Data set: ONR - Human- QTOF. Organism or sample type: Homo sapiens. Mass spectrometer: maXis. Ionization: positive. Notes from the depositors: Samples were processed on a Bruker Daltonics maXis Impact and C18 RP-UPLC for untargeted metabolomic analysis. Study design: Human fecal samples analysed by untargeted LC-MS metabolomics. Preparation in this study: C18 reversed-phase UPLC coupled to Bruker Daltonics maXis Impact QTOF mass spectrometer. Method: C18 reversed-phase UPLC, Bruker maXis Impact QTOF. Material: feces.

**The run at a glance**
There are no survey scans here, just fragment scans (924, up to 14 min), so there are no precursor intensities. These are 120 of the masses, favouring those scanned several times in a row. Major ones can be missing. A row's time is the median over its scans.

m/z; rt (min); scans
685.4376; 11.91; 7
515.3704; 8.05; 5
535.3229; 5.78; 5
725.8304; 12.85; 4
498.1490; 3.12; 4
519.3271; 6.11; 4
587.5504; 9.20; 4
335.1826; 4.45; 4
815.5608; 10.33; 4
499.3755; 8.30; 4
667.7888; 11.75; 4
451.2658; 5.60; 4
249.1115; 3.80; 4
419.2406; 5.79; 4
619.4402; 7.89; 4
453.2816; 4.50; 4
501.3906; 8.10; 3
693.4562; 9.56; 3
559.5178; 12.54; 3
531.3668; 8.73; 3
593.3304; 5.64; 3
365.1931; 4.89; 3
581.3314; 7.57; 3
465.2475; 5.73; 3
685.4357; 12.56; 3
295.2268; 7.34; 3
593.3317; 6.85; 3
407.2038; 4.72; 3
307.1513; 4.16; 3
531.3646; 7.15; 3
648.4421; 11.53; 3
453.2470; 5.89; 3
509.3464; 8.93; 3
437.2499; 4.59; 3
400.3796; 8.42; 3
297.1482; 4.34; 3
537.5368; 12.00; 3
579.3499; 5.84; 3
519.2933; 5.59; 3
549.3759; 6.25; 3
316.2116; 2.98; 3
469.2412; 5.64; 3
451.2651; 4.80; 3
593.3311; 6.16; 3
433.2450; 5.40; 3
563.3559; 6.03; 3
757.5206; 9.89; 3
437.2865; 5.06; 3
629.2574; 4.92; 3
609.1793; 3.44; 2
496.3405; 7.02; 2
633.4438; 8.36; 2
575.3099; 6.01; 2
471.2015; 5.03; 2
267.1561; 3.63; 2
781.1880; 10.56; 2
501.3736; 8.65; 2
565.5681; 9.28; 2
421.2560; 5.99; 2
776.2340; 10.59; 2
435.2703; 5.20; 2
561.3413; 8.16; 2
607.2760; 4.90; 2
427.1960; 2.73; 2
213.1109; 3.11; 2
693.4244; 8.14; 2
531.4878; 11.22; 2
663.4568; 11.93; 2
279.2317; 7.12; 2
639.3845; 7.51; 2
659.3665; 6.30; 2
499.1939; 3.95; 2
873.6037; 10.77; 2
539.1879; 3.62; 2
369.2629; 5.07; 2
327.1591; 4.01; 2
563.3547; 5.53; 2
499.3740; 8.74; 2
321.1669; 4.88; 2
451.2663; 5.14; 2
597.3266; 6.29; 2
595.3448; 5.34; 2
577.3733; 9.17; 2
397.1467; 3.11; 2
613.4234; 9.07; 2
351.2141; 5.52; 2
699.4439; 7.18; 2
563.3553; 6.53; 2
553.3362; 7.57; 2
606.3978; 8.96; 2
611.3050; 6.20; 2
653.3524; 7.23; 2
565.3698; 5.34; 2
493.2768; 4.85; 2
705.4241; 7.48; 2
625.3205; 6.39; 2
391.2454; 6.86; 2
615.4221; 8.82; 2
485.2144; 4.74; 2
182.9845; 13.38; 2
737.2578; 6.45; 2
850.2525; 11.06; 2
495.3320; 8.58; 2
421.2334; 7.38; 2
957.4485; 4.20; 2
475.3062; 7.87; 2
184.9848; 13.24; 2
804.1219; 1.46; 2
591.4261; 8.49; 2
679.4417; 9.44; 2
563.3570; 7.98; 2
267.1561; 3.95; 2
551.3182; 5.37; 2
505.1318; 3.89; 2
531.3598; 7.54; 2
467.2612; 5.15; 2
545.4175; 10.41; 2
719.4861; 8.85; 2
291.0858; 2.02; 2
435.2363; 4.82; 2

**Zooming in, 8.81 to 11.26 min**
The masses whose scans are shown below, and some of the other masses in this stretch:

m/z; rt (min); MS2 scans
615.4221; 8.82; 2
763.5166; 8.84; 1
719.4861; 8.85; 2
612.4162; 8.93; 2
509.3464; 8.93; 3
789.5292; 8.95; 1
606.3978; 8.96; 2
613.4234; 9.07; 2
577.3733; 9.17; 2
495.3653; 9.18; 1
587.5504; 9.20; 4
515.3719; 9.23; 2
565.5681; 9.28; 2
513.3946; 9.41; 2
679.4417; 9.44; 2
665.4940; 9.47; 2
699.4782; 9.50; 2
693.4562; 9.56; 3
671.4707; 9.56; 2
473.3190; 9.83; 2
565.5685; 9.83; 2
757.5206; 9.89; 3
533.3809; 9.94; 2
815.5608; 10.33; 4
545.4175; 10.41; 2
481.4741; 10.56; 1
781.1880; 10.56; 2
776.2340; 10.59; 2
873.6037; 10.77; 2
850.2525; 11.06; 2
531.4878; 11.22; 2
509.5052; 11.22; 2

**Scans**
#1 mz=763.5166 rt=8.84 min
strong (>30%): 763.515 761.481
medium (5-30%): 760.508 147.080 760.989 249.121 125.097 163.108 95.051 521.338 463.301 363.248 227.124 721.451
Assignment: Best ion formula, uncertain: C38H76NaO13+. This ion alone may not settle the call.

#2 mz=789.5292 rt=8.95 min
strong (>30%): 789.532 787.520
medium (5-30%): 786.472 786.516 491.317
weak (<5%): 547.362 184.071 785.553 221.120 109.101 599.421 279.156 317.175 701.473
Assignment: Low-mass fragments fit 109.101 C8H13+.

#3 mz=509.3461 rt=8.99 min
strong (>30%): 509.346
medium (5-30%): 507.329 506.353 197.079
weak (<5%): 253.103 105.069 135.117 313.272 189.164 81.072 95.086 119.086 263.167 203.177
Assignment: Low-mass fragments fit 135.117 C10H15+, 119.086 C9H11+, 95.086 C7H11+.

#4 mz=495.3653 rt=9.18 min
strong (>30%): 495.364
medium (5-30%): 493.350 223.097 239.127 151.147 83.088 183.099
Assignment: Best ion formula, uncertain: C27H52NaO6+.

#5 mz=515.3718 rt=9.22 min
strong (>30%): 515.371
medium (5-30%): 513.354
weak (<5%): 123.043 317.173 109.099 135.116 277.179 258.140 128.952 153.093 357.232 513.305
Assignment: Tentative formulas, best first: C30H52NaO5+, score 0.09.

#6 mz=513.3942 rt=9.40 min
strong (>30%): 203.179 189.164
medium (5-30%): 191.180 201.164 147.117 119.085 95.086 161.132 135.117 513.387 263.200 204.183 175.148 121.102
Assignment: Assigned product ions: 203.179 C15H23+, 201.164 C15H21+, 191.180 C14H23+, 189.164 C14H21+, 147.117 C11H15+, 119.085 C9H11+. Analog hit: Oleanolic acid 3-acetate | CC(=O)OC1CCC2(C)C(CCC3(C)C2CC=C2C4CC(C)(C)CCC4(C(=O)O)CCC23C)C1(C)C | [M+H]+ | delta +14.0157 | +CH2. Ion C33H53O4+, neutral C33H52O4. Treat the relationship as a lead only.

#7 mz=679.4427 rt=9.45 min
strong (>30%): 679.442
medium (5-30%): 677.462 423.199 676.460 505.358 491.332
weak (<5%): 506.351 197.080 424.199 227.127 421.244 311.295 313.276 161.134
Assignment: Assigned product ions: 491.332 C27H48NaO6+, 423.199 C20H32NaO8+, 313.276 C19H37O3+, 311.295 C20H39O2+. Composition C36H64NaO10+; not identified further.

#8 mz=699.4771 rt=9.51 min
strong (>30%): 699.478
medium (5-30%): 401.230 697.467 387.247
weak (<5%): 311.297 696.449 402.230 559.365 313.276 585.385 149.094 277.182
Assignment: Best ion formula, uncertain: C40H68NaO8+. A better scan would help confirm this.

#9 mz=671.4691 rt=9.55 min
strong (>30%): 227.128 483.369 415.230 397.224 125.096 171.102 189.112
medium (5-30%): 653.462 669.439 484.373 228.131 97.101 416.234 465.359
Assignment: Mass differences fit H2O to 653.462. Best ion formula, uncertain: C37H67O10+.

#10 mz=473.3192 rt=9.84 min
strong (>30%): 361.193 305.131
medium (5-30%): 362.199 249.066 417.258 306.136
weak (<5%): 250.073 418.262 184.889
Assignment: Likely formula C29H45O3P ([M+H]+, ion C29H46O3P+). Likely class: Benzene and substituted derivatives.
Candidates for C29H45O3P [M+H]+, with the chance of each:
25% CC(C)(C)c1ccc(OP(C)(=O)Oc2ccc(C(C)(C)C)cc2C(C)(C)C)c(C(C)(C)C)c1
14% bis(2,4-ditert-butylphenyl) methyl phosphite, COP(Oc1ccc(C(C)(C)C)cc1C(C)(C)C)Oc1ccc(C(C)(C)C)cc1C(C)(C)C
11% Cc1cc(C(C)(C)C)c(OP(O)Oc2ccc(C(C)(C)C)cc2C(C)(C)C)c(C(C)(C)C)c1
50% not listed

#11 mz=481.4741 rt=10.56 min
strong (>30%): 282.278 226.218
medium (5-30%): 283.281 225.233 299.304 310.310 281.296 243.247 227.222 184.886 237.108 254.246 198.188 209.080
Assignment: Likely formula C30H60N2O2 ([M+H]+, ion C30H61N2O2+).
Candidates for C30H60N2O2 [M+H]+, with the chance of each:
18% CCCCCCCCCCCCCCCC(=O)NCCNC(=O)CCCCCCCCCCC (in silico)
82% not listed

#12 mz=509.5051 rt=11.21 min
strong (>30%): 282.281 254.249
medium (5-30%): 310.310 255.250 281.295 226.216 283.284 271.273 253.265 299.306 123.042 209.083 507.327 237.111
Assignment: Assigned ions: 310.310 C20H40NO+, 282.281 C18H36NO+, 254.249 C16H32NO+. Likely formula C32H64N2O2 ([M+H]+, ion C32H65N2O2+). Likely class: Fatty Acyls.
Candidates for C32H64N2O2 [M+H]+, with the chance of each:
50% N-[2-(tetradecanoylamino)ethyl]hexadecanamide, CCCCCCCCCCCCCCCC(=O)NCCNC(=O)CCCCCCCCCCCCC
50% not listed

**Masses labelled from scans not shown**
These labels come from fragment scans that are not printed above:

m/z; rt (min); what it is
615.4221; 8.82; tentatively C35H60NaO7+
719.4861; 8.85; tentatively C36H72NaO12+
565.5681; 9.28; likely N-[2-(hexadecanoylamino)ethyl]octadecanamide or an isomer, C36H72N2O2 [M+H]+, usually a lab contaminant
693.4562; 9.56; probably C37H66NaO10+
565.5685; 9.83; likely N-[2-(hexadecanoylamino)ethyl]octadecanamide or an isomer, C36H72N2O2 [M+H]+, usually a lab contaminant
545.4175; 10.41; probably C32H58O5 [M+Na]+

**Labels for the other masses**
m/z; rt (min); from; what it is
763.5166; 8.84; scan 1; tentatively C38H76NaO13+
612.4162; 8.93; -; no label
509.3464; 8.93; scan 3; no label
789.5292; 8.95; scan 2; no label
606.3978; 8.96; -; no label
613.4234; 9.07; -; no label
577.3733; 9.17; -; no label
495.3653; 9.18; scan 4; tentatively C27H52NaO6+
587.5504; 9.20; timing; probably [M+Na]+ of the molecule that gives 565.5681 (likely N-[2-(hexadecanoylamino)ethyl]octadecanamide or an isomer), usually a lab contaminant
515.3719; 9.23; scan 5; no label
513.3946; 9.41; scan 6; probably C33H52O4 [M+H]+
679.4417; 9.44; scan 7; probably C36H64NaO10+
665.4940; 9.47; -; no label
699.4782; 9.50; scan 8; tentatively C40H68NaO8+
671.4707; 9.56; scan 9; tentatively C37H67O10+
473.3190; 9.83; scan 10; probably C29H45O3P [M+H]+
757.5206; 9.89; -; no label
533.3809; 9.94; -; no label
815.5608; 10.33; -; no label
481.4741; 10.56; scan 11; probably C30H60N2O2 [M+H]+
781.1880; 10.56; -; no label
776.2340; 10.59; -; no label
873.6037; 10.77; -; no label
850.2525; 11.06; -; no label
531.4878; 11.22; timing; probably [M+Na]+ of the molecule that gives 509.5052 (C32H64N2O2)
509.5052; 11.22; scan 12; probably C32H64N2O2 [M+H]+

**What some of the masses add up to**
- At 9.28 min, 2 masses probably come from one molecule, likely N-[2-(hexadecanoylamino)ethyl]octadecanamide or an isomer (C36H72N2O2), usually a lab contaminant: 565.5681 [M+H]+ and 587.5504 [M+Na]+.
- At 11.22 min, 2 masses probably come from one molecule, C32H64N2O2: 509.5052 [M+H]+ and 531.4878 [M+Na]+.